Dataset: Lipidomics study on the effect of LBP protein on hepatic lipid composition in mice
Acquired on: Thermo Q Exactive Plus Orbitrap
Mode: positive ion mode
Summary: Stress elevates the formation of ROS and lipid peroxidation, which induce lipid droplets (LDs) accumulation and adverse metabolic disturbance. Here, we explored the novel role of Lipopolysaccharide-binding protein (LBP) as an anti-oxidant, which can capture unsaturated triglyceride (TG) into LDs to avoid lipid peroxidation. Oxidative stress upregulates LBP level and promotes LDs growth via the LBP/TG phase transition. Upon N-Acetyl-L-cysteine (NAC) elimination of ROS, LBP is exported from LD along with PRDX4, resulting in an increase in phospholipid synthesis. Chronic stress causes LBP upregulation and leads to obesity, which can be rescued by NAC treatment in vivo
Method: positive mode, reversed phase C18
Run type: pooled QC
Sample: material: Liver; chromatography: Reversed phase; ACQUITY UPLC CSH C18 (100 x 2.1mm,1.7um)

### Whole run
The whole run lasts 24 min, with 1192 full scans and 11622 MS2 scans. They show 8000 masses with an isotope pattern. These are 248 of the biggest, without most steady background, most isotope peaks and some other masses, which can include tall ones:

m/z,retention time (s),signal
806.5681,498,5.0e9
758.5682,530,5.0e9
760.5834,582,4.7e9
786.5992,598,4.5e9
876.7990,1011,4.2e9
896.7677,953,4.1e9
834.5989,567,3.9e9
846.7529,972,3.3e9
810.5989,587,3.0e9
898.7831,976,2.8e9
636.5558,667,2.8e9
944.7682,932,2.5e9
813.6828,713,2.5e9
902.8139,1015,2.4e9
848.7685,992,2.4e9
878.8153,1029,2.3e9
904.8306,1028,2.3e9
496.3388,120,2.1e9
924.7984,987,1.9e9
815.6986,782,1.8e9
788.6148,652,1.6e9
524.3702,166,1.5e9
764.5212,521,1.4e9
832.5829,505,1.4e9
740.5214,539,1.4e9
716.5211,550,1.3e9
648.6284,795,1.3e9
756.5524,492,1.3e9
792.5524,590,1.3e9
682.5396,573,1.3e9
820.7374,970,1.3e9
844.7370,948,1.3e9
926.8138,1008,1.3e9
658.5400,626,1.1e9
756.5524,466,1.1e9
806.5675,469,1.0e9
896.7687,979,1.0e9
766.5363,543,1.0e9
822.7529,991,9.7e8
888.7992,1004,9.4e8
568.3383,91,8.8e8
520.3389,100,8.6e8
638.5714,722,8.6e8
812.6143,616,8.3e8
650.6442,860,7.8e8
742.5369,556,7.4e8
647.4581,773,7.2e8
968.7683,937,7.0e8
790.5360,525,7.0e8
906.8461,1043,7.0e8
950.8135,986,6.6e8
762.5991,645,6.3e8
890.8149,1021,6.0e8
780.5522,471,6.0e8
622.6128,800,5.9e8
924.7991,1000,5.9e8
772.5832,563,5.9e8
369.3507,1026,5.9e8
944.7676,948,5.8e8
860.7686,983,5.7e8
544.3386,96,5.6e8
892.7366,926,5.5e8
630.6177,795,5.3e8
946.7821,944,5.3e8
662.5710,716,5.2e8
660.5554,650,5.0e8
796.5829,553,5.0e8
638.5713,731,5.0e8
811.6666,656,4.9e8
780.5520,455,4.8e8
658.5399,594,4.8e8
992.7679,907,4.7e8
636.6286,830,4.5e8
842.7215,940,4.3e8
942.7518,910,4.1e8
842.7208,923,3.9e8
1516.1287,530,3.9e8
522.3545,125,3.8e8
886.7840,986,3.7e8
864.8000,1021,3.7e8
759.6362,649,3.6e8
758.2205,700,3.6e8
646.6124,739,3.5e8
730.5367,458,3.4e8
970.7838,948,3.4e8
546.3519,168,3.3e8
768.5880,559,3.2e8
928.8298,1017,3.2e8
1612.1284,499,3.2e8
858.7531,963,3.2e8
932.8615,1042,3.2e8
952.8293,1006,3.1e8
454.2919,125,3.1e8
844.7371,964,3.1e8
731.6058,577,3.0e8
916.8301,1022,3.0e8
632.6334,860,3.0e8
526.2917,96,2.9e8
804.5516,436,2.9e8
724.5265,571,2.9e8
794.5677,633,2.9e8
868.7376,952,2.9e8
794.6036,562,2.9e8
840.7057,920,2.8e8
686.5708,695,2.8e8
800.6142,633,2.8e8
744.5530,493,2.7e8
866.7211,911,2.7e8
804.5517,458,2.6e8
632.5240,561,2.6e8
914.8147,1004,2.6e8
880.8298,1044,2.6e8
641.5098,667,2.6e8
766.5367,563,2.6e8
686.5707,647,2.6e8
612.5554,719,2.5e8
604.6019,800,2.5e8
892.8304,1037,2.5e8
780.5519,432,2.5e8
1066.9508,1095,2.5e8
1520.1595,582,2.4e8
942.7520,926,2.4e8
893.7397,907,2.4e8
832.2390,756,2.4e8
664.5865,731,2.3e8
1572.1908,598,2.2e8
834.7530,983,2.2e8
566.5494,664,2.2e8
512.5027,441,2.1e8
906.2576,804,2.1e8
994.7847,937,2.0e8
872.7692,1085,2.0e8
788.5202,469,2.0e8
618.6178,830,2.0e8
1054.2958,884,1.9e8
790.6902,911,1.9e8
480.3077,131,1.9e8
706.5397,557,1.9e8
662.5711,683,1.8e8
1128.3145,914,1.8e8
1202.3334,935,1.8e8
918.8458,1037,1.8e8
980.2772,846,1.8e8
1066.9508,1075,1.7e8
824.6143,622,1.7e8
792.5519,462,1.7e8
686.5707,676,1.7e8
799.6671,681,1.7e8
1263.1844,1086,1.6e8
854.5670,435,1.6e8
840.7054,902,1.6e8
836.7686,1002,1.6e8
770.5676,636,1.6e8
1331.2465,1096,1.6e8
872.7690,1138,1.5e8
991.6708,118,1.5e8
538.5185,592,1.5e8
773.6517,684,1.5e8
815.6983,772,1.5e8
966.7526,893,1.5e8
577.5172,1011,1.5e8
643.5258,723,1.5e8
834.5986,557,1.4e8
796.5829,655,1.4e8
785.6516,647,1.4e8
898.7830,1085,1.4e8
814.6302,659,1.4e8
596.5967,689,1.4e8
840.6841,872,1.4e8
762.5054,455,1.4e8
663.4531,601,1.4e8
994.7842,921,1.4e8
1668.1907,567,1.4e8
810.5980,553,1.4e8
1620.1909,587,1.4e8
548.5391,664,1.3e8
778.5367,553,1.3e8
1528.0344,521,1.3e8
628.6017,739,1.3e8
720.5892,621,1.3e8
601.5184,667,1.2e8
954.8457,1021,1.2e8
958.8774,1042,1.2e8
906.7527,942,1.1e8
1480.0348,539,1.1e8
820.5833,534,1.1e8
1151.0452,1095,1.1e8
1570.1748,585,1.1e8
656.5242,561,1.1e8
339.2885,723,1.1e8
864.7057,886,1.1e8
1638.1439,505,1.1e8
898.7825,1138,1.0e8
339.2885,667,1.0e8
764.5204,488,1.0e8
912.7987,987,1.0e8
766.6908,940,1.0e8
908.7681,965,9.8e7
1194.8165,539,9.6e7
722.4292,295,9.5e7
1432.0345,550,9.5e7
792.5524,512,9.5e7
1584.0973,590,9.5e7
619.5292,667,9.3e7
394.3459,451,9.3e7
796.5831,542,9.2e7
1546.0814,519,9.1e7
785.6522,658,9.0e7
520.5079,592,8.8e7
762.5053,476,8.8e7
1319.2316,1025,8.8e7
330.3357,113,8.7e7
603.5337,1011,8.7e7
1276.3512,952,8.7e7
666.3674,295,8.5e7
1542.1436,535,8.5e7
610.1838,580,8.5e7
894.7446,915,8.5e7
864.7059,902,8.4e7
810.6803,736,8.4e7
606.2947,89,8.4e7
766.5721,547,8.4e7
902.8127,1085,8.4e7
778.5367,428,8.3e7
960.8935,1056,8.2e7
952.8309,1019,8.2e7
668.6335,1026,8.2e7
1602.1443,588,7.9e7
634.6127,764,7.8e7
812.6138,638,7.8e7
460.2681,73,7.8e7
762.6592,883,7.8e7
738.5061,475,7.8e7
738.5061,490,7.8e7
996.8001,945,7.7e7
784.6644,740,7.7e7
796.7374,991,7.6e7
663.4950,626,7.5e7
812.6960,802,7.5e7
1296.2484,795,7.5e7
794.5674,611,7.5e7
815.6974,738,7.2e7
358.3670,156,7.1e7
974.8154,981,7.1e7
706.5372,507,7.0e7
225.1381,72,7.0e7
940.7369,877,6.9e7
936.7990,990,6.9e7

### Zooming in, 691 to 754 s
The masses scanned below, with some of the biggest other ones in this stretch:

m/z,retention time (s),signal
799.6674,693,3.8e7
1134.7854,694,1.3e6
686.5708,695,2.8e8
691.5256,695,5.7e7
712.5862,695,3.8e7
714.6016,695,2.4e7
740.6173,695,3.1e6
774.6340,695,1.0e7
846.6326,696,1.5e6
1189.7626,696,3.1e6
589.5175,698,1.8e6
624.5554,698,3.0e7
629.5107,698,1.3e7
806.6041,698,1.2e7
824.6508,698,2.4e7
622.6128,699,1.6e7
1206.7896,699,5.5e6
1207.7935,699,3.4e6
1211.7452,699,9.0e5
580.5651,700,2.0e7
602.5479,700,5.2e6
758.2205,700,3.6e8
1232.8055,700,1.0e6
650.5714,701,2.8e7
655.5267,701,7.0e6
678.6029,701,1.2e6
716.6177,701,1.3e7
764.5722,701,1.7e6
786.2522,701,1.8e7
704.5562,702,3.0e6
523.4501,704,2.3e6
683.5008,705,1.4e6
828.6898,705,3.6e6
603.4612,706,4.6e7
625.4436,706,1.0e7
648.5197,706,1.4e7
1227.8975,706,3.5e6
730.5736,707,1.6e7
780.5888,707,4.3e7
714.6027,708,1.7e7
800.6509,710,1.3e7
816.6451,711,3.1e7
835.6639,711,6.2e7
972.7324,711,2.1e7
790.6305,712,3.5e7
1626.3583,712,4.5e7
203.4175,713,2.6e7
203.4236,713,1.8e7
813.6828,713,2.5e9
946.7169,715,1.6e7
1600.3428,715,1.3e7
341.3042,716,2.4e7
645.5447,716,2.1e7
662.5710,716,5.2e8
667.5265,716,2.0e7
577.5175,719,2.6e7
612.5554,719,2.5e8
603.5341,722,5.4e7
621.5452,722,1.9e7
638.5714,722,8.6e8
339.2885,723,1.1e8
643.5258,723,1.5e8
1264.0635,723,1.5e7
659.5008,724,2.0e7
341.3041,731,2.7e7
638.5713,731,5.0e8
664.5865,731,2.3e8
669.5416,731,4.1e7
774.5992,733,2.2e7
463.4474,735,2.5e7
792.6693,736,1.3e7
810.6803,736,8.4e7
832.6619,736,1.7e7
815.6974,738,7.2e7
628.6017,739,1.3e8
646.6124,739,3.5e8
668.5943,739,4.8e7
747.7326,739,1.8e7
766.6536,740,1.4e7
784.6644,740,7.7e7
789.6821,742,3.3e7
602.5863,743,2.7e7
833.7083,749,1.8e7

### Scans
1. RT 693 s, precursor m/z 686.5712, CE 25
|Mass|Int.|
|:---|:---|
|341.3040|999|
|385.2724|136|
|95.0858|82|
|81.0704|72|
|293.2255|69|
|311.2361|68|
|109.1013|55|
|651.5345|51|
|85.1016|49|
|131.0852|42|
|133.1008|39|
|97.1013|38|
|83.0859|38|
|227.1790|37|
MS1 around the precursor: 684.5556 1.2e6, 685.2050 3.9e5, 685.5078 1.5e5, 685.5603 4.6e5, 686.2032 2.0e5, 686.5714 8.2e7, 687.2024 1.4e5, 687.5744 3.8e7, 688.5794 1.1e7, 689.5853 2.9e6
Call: DG 18:0_22:6, C43H72O5, [M+NH4]+; diacylglycerol by its class-specific fragments. Chain lengths come from the fragments; sn-positions and double-bond positions are open.
Annotated peaks: 81.0704 C6H9+ | 85.1016 C6H13+ | 95.0858 C7H11+ | 109.1013 C8H13+ | 131.0852 C10H11+ | 311.2361 C22H31O+ | 651.5345 C43H71O4+ (loss of H2O + NH3)

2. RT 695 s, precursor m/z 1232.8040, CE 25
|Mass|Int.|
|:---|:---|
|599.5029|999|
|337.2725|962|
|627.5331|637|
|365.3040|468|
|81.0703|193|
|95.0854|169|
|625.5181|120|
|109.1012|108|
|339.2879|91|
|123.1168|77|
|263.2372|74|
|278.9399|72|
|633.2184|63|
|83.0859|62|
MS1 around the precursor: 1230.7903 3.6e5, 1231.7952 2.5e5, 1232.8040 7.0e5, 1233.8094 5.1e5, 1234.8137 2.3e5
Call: Fragments with one fitting formula: 123.1168 C9H15+, 109.1012 C8H13+, 95.0854 C7H11+, 83.0859 C6H11+, 81.0703 C6H9+. No confident formula. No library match.

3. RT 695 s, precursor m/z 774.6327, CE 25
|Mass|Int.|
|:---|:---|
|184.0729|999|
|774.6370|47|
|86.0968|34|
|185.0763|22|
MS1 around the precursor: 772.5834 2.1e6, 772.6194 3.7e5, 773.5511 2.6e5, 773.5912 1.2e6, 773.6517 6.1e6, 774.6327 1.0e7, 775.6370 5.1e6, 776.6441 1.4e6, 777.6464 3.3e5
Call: Likely the lipid PC O-36:1 (C44H88NO7P, [M+H]+). A better scan would help confirm this. (p = 0.89).
Annotated peaks: 184.0729 C5H15NO4P+ | 774.6370 precursor

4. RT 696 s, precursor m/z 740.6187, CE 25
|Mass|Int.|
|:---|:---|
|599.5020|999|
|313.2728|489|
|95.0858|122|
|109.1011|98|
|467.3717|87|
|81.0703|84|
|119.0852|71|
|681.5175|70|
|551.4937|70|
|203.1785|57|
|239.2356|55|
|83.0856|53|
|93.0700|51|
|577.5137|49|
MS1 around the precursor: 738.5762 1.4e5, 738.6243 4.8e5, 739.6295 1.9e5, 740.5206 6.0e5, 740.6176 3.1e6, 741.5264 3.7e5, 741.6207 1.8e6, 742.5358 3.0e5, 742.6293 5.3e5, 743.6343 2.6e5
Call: Fragments with one fitting formula: 119.0852 C9H11+, 109.1011 C8H13+, 95.0858 C7H11+, 93.0700 C7H9+, 83.0856 C6H11+, 81.0703 C6H9+. No confident formula. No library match.

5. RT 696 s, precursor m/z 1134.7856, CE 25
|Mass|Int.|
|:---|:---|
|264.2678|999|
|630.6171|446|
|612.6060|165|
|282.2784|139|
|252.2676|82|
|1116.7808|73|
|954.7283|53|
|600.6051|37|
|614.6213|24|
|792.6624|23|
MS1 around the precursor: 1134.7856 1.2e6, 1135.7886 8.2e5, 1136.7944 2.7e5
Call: Ion formula C60H112NO18+; adduct and structure open.

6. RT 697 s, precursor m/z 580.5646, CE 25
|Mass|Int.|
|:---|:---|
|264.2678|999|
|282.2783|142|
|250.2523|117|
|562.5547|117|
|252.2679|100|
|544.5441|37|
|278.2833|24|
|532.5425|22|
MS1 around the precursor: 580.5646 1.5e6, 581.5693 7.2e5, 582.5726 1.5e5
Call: Cer 18:1;O2/19:0, C37H73NO3, [M+H]+; ceramide by its class-specific fragments.
Annotated peaks: 250.2523 C17H32N+ | 252.2679 C17H34N+ | 562.5547 C37H72NO2+ (loss of H2O)

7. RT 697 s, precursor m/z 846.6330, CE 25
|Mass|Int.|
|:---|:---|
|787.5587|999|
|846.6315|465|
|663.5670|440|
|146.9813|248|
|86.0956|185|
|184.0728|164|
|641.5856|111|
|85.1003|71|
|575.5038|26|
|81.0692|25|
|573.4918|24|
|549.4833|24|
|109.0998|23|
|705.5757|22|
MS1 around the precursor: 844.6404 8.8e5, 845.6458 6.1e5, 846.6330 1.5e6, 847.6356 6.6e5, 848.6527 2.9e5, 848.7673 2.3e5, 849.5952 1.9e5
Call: Ion formula C50H89NO7P+; adduct and structure open. A better scan would help confirm this.

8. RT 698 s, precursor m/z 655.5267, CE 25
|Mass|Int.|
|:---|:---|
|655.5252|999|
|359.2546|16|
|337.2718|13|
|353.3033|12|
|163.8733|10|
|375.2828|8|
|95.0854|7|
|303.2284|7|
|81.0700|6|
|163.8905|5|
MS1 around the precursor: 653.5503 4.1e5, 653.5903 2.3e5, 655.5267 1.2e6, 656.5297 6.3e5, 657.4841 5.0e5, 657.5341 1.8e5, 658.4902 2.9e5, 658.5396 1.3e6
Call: Ion formula C40H72NaO5+; adduct and structure open. Another ion of the same compound would help confirm this.

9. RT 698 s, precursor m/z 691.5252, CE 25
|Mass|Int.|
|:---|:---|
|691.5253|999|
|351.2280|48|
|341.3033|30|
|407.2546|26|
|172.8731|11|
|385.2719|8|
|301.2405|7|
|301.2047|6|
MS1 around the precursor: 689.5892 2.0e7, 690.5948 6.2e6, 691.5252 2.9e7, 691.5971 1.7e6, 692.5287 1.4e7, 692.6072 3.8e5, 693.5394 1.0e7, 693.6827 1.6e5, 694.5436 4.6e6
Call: Elutes with scan 1, and the two masses fit one molecule, C43H72O5, as [M+NH4]+ there and [M+Na]+ here. That would make the ion C43H72NaO5+.

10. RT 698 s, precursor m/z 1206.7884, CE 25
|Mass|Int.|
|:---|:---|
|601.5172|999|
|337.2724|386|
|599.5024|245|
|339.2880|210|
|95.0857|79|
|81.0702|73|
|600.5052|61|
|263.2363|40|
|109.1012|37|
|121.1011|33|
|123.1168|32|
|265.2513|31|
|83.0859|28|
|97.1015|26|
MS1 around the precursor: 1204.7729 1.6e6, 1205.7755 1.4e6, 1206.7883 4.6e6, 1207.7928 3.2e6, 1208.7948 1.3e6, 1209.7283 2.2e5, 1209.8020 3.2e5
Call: Ion formula probably C63H118NO16P2+. Another ion of the same compound would help confirm this. Some main peaks are unassigned, so the spectrum may be mixed.

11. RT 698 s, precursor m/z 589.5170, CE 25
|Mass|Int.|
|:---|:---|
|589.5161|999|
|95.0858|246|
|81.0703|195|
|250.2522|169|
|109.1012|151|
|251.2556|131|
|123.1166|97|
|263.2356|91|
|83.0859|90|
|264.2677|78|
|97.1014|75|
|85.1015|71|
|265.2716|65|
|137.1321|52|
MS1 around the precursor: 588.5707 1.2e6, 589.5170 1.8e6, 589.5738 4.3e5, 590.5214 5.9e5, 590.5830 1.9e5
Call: Fragments with one fitting formula: 137.1321 C10H17+, 123.1166 C9H15+, 109.1012 C8H13+, 97.1014 C7H13+, 95.0858 C7H11+, 85.1015 C6H13+, 83.0859 C6H11+, 81.0703 C6H9+. No confident formula. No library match.

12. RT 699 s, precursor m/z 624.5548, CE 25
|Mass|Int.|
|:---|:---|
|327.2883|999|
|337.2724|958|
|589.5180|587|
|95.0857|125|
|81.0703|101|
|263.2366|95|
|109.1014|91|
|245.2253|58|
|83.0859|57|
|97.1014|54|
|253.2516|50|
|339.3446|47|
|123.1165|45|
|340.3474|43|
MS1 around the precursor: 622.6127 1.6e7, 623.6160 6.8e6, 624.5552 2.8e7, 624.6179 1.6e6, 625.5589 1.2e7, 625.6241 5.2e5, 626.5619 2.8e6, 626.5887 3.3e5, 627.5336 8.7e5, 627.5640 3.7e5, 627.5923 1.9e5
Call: [M+NH4]+ of DG 17:0_18:2, C38H70O5 (rule-based lipid annotation). Double-bond positions are not determined.
Annotated peaks: 81.0703 C6H9+ | 83.0859 C6H11+ | 95.0857 C7H11+ | 97.1014 C7H13+ | 109.1014 C8H13+ | 123.1165 C9H15+ | 263.2366 C18H31O+ | 589.5180 C38H69O4+ (loss of H2O + NH3)

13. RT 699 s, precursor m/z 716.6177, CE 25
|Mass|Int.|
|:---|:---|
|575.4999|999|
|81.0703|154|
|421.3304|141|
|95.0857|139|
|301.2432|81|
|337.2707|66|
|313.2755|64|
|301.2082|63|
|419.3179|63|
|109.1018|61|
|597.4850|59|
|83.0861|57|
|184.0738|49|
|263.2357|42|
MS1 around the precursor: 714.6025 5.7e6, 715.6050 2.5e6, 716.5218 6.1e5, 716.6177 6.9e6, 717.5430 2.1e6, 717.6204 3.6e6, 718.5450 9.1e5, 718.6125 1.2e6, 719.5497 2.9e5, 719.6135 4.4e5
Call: Fragments with one fitting formula: 109.1018 C8H13+, 95.0857 C7H11+, 83.0861 C6H11+, 81.0703 C6H9+. No confident formula. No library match.

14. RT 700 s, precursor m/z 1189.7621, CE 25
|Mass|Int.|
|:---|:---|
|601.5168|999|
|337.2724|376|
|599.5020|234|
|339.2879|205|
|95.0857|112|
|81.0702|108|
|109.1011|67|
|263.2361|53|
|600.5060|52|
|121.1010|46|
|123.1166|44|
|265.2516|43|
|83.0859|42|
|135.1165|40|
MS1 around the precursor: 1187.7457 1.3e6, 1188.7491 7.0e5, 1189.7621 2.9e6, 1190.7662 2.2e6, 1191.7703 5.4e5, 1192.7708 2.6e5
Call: Appears at about the same time as scan 10, and together they fit one molecule, C63H114O16P2, as [M+NH4]+ there and [M+H]+ here. Without that clue: Fragments with one fitting formula: 109.1011 C8H13+, 95.0857 C7H11+, 81.0702 C6H9+. No confident formula. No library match.

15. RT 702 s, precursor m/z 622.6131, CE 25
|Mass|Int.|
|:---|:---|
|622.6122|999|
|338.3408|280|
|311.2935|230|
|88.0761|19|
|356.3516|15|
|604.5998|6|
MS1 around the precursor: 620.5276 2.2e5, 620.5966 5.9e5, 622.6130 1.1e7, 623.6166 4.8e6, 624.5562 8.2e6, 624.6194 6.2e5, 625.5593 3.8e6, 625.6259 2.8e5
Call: Ion formula C40H80NO3+; adduct and structure open.

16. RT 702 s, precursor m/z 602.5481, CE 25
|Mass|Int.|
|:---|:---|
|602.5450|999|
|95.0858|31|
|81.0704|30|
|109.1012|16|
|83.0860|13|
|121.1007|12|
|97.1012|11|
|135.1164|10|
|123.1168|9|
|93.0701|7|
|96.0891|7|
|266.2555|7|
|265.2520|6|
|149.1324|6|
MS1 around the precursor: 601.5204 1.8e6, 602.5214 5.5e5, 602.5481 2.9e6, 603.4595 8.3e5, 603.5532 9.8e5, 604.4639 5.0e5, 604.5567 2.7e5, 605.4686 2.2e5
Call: Comes out with scan 6, and together they fit one molecule, C37H73NO3, as [M+H]+ there and [M+Na]+ here. Without that clue: Fragments with one fitting formula: 149.1324 C11H17+, 135.1164 C10H15+, 123.1168 C9H15+, 121.1007 C9H13+, 109.1012 C8H13+, 97.1012 C7H13+, 95.0858 C7H11+, 93.0701 C7H9+, 83.0860 C6H11+, 81.0704 C6H9+. No confident formula. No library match.

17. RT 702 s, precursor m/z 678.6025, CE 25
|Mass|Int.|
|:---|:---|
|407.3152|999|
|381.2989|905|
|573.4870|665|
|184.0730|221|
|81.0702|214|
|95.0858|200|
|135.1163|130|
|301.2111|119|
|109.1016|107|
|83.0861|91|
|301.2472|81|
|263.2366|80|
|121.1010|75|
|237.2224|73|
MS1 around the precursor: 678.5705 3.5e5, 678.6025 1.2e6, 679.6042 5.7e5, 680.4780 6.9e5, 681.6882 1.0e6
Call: Ion formula probably C42H80NO5+.
Annotated peaks: 81.0702 C6H9+ | 83.0861 C6H11+ | 95.0858 C7H11+ | 109.1016 C8H13+ | 121.1010 C9H13+ | 135.1163 C10H15+ | 237.2224 C16H29O+ | 263.2366 C18H31O+ | 381.2989 C23H41O4+ | 407.3152 C25H43O4+

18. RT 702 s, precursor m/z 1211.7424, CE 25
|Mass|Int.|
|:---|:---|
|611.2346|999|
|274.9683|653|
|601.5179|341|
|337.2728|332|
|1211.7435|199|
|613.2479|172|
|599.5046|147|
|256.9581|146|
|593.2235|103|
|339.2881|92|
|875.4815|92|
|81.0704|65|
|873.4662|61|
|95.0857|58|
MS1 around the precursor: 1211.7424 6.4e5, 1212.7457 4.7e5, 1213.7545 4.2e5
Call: Comes out with scan 10, and together they fit one molecule, C63H114O16P2, as [M+NH4]+ there and [M+Na]+ here. So this ion is probably C63H114NaO16P2+.

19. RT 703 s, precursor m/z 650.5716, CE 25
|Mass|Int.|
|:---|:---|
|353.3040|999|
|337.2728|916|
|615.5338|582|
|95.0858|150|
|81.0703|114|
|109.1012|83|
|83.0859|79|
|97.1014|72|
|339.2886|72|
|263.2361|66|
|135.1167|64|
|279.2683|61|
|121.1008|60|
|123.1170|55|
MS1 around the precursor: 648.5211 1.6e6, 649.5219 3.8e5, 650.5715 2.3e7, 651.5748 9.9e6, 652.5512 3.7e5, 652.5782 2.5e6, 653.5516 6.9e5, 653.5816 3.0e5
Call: Fragments are those of a diacylglycerol. Mass fits DG 18:2_19:1, C40H72O5, as [M+NH4]+. Chain lengths come from the fragments; sn-positions and double-bond positions are open.
Annotated peaks: 81.0703 C6H9+ | 83.0859 C6H11+ | 95.0858 C7H11+ | 97.1014 C7H13+ | 109.1012 C8H13+ | 121.1008 C9H13+ | 123.1170 C9H15+ | 135.1167 C10H15+ | 279.2683 C19H35O+ | 339.2886 C21H39O3+ | 353.3040 C22H41O3+ | 615.5338 C40H71O4+ (loss of H2O + NH3)

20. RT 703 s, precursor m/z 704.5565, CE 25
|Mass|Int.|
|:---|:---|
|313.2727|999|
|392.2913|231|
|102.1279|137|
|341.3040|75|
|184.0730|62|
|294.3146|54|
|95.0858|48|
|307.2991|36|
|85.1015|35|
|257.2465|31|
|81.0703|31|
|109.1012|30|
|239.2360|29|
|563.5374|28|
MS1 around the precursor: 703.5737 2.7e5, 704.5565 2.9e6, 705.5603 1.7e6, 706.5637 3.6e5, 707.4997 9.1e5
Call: Tentatively the lipid PE O-34:1 (C39H78NO7P, [M+H]+).

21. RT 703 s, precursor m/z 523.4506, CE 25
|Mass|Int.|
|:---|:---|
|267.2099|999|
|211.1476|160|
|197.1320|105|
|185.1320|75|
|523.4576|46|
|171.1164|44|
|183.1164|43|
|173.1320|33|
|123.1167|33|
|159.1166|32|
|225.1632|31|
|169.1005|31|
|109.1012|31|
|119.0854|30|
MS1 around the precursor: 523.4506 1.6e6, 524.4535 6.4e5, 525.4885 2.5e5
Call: Ion formula C36H59O2+; adduct and structure open.

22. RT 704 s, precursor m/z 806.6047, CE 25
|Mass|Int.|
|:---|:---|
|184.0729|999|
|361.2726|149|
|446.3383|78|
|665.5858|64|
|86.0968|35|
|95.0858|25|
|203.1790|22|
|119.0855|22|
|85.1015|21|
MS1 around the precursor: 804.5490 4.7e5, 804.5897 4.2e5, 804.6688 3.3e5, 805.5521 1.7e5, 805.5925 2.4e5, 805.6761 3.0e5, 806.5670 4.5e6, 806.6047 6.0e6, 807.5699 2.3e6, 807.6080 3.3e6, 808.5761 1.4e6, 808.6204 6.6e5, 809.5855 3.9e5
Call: Ion formula probably C47H85NO7P+. (p = 0.89). Likely class: Glycerophospholipids.
Annotated peaks: 184.0729 C5H15NO4P+ | 446.3383 C24H49NO4P+

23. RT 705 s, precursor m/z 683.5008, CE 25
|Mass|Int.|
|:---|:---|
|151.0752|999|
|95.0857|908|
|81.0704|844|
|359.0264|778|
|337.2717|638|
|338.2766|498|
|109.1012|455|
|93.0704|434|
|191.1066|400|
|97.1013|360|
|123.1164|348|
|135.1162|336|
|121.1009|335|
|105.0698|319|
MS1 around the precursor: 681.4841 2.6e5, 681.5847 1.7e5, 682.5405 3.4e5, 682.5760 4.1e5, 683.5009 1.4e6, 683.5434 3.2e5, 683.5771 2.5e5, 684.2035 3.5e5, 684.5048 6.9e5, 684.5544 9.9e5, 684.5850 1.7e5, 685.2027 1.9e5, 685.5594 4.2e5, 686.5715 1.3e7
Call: Ion formula probably C41H72KO5+.
Annotated peaks: 81.0704 C6H9+ | 93.0704 C7H9+ | 95.0857 C7H11+ | 97.1013 C7H13+ | 105.0698 C8H9+ | 109.1012 C8H13+ | 121.1009 C9H13+ | 123.1164 C9H15+ | 135.1162 C10H15+ | 151.0752 C9H11O2+ | 191.1066 C12H15O2+

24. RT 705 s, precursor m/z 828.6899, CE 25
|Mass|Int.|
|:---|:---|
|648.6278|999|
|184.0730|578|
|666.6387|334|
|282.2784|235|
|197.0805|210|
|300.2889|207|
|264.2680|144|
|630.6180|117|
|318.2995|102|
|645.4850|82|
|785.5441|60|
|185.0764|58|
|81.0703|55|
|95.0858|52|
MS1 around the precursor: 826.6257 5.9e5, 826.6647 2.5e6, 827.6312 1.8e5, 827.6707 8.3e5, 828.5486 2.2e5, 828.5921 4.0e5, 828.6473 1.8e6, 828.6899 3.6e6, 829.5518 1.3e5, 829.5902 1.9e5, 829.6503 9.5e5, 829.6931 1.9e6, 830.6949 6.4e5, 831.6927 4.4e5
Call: Losses from the precursor: C6H10O5 to 666.6387, C6H12O6 to 648.6278. Fragments with one fitting formula: 95.0858 C7H11+, 81.0703 C6H9+. No confident formula. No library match.

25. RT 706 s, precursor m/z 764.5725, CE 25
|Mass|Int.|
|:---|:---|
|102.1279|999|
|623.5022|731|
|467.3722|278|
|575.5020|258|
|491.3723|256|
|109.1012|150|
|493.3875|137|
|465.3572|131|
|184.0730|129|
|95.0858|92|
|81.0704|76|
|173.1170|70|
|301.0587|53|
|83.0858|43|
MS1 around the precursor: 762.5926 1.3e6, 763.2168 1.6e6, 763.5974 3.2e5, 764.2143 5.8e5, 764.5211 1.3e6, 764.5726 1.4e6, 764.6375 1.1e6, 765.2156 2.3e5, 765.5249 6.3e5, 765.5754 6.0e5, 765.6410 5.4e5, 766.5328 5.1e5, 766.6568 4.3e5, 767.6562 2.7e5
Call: Fragments with one fitting formula: 109.1012 C8H13+, 102.1279 C6H16N+, 95.0858 C7H11+, 81.0704 C6H9+. No confident formula. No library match. The spectrum may be mixed.

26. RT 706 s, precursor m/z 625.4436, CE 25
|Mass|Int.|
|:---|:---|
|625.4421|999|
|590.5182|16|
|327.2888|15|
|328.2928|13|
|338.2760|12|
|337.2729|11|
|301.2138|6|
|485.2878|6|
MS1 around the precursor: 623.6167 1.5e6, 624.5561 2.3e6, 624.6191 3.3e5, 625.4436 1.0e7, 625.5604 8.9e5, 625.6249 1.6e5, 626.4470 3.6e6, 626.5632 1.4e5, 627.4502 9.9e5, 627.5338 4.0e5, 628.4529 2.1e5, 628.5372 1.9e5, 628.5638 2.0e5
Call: Ion formula C37H62NaO6+; adduct and structure open. Another ion of the same compound would help confirm this.

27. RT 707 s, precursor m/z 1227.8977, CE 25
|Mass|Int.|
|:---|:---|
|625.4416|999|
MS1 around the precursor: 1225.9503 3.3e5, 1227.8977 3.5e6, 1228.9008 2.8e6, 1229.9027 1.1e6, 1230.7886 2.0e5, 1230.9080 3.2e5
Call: Elutes with scan 26, and together they fit one molecule, C37H62O6, as [M+Na]+ there and [2M+Na]+ here. That would make the ion C74H124NaO12+.

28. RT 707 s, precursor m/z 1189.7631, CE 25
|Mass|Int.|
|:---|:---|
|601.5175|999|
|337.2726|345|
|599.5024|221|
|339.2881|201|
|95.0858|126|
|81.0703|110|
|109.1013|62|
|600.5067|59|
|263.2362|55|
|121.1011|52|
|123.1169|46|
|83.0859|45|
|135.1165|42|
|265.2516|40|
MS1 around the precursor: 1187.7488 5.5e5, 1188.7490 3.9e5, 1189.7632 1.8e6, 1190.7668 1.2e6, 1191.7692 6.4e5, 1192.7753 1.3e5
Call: Appears at about the same time as scan 10, and together they fit one molecule, C63H114O16P2, as [M+NH4]+ there and [M+H]+ here. From this scan alone: Fragments with one fitting formula: 121.1011 C9H13+, 109.1013 C8H13+, 95.0858 C7H11+, 81.0703 C6H9+. No confident formula. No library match.

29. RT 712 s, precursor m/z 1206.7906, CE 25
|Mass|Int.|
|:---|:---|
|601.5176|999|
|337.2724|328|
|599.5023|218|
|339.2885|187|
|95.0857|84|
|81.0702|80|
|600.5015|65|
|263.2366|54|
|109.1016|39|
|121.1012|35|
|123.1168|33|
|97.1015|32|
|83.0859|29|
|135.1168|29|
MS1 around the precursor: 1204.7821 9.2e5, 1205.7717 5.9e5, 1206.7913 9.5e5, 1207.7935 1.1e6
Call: Ion formula probably C63H118NO16P2+. Some main peaks are unassigned, so the spectrum may be mixed.

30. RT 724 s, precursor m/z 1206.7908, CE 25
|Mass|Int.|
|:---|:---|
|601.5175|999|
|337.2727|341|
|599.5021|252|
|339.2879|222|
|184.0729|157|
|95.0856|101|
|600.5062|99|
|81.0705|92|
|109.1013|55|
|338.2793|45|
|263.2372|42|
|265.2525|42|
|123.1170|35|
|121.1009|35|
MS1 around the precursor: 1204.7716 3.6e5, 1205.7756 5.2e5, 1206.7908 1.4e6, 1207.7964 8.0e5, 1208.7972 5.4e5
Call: Ion formula probably C63H118NO16P2+. Some main peaks are unassigned, so the spectrum may be mixed.

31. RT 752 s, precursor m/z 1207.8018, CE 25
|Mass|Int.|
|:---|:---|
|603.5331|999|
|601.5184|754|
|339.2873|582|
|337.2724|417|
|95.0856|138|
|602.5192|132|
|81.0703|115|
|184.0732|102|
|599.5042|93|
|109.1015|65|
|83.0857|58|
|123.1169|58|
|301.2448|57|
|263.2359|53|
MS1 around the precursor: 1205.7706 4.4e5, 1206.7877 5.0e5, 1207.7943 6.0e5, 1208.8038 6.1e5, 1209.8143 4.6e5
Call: Fragments with one fitting formula: 123.1169 C9H15+, 109.1015 C8H13+, 95.0856 C7H11+, 83.0857 C6H11+, 81.0703 C6H9+. No confident formula. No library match.

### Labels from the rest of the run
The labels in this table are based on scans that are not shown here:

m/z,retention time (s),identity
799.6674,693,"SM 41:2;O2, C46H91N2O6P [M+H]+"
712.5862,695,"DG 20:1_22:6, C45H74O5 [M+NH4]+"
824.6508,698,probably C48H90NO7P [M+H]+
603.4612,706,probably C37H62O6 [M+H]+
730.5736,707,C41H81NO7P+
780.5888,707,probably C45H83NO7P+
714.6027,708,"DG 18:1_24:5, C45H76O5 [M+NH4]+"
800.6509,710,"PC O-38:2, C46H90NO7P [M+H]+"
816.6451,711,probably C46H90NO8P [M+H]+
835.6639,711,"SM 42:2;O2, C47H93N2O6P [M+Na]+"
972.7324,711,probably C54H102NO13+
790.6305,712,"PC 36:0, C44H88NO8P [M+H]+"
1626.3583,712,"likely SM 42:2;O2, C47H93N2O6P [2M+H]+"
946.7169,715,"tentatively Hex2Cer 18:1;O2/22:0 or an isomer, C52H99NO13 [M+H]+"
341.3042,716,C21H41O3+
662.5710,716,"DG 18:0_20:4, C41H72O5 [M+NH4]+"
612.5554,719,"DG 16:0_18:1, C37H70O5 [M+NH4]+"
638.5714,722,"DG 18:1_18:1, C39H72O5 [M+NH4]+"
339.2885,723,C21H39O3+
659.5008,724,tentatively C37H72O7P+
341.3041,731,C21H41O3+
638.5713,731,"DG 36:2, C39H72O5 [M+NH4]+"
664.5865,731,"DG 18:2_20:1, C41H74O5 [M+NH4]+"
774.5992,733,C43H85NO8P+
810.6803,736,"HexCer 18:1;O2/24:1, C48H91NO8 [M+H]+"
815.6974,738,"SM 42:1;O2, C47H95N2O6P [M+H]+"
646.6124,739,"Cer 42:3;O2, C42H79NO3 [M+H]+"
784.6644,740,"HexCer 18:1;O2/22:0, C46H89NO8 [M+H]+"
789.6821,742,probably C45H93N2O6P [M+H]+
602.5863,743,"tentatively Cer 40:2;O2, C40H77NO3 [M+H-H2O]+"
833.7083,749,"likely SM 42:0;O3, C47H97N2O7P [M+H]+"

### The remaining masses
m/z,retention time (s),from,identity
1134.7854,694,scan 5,probably C60H112NO18+
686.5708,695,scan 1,"DG 18:0_22:6, C43H72O5 [M+NH4]+"
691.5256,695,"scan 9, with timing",probably [M+Na]+ of the molecule that gives 686.5708 (DG 18:0_22:6)
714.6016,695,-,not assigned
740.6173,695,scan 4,not assigned
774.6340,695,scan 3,"likely PC O-36:1, C44H88NO7P [M+H]+"
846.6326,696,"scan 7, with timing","probably C50H89NO7P+, though it may just be [M+Na]+ of the molecule that gives 824.6508 (C48H90NO7P)"
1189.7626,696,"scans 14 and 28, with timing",probably [M+H]+ of the molecule that gives 1206.7896 (tentatively C63H114O16P2)
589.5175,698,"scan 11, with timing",probably [M+H-H2O]+ of the molecule that gives 624.5554 (DG 17:0_18:2)
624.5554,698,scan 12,"DG 17:0_18:2, C38H70O5 [M+NH4]+"
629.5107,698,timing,probably [M+Na]+ of the molecule that gives 624.5554 (DG 17:0_18:2)
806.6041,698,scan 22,tentatively C47H85NO7P+
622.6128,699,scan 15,probably C40H80NO3+
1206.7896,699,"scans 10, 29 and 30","tentatively C63H118NO16P2+ (the spectrum may be mixed), which with 1189.7626 and 1211.7452 fits [M+NH4]+ of C63H114O16P2"
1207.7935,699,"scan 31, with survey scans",probably an isotope peak of 1206.7896
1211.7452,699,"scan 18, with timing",probably [M+Na]+ of the molecule that gives 1206.7896 (tentatively C63H114O16P2)
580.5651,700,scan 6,"Cer 18:1;O2/19:0, C37H73NO3 [M+H]+"
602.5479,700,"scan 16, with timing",probably [M+Na]+ of the molecule that gives 580.5651 (Cer 18:1;O2/19:0)
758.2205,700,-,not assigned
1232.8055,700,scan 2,not assigned
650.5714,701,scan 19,"DG 18:2_19:1, C40H72O5 [M+NH4]+"
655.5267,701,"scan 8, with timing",probably [M+Na]+ of the molecule that gives 650.5714 (DG 18:2_19:1)
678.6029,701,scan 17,tentatively C42H80NO5+
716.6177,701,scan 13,not assigned
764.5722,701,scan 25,not assigned
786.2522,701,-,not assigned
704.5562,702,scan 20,"tentatively PE O-34:1, C39H78NO7P [M+H]+"
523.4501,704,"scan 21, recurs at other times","probably C36H59O2+ (perhaps background, or a peak's tail)"
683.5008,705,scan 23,tentatively C41H72KO5+
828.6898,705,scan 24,not assigned
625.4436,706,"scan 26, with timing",probably [M+Na]+ of the molecule that gives 603.4612 (C37H62O6)
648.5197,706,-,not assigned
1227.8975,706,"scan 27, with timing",probably [2M+Na]+ of the molecule that gives 603.4612 (C37H62O6)
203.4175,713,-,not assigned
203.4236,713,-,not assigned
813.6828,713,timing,probably [M+H]+ of the molecule that gives 1626.3583 (likely SM 42:2;O2)
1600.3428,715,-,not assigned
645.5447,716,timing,probably [M+H]+ of the molecule that gives 662.5710 (DG 18:0_20:4)
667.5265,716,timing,probably [M+Na]+ of the molecule that gives 662.5710 (DG 18:0_20:4)
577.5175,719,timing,probably [M+H-H2O]+ of the molecule that gives 612.5554 (DG 16:0_18:1)
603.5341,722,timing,probably [M+H-H2O]+ of the molecule that gives 638.5714 (DG 18:1_18:1)
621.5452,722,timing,probably [M+H]+ of the molecule that gives 638.5714 (DG 18:1_18:1)
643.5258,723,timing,probably [M+Na]+ of the molecule that gives 638.5714 (DG 18:1_18:1)
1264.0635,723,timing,probably [2M+Na]+ of the molecule that gives 638.5714 (DG 18:1_18:1)
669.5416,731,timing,probably [M+Na]+ of the molecule that gives 664.5865 (DG 18:2_20:1)
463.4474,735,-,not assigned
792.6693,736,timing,probably [M+H-H2O]+ of the molecule that gives 810.6803 (HexCer 18:1;O2/24:1)
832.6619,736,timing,probably [M+Na]+ of the molecule that gives 810.6803 (HexCer 18:1;O2/24:1)
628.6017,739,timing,probably [M+H-H2O]+ of the molecule that gives 646.6124 (Cer 42:3;O2)
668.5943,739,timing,probably [M+Na]+ of the molecule that gives 646.6124 (Cer 42:3;O2)
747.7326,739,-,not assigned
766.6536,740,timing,probably [M+H-H2O]+ of the molecule that gives 784.6644 (HexCer 18:1;O2/22:0)

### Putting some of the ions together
- At 695 s, 2 masses probably come from one molecule, DG 18:0_22:6 (C43H72O5): 686.5708 [M+NH4]+ and 691.5256 [M+Na]+.
- At 698 s, 3 masses probably come from one molecule, DG 17:0_18:2 (C38H70O5): 624.5554 [M+NH4]+, 629.5107 [M+Na]+ and 589.5175 [M+H-H2O]+.
- At 699 s, 3 masses probably come from one molecule, C63H114O16P2: 1206.7896 [M+NH4]+, 1189.7626 [M+H]+ and 1211.7452 [M+Na]+.
- At 700 s, 2 masses probably come from one molecule, Cer 18:1;O2/19:0 (C37H73NO3): 580.5651 [M+H]+ and 602.5479 [M+Na]+.
- At 701 s, 2 masses probably come from one molecule, DG 18:2_19:1 (C40H72O5): 650.5714 [M+NH4]+ and 655.5267 [M+Na]+.
- At 706 s, 3 masses probably come from one molecule, C37H62O6: 603.4612 [M+H]+, 625.4436 [M+Na]+ and 1227.8975 [2M+Na]+.
- At 712 s, 2 masses probably come from one molecule, likely SM 42:2;O2 (C47H93N2O6P): 1626.3583 [2M+H]+ and 813.6828 [M+H]+.
- At 716 s, 3 masses probably come from one molecule, DG 18:0_20:4 (C41H72O5): 662.5710 [M+NH4]+, 645.5447 [M+H]+ and 667.5265 [M+Na]+.
- At 719 s, 2 masses probably come from one molecule, DG 16:0_18:1 (C37H70O5): 612.5554 [M+NH4]+ and 577.5175 [M+H-H2O]+.
- At 722 s, 5 masses probably come from one molecule, DG 18:1_18:1 (C39H72O5): 638.5714 [M+NH4]+, 621.5452 [M+H]+, 643.5258 [M+Na]+, 603.5341 [M+H-H2O]+ and 1264.0635 [2M+Na]+.
- At 731 s, 2 masses probably come from one molecule, DG 18:2_20:1 (C41H74O5): 664.5865 [M+NH4]+ and 669.5416 [M+Na]+.
- At 736 s, 3 masses probably come from one molecule, HexCer 18:1;O2/24:1 (C48H91NO8): 810.6803 [M+H]+, 832.6619 [M+Na]+ and 792.6693 [M+H-H2O]+.
- At 739 s, 3 masses probably come from one molecule, Cer 42:3;O2 (C42H79NO3): 646.6124 [M+H]+, 668.5943 [M+Na]+ and 628.6017 [M+H-H2O]+.
- At 740 s, 2 masses probably come from one molecule, HexCer 18:1;O2/22:0 (C46H89NO8): 784.6644 [M+H]+ and 766.6536 [M+H-H2O]+.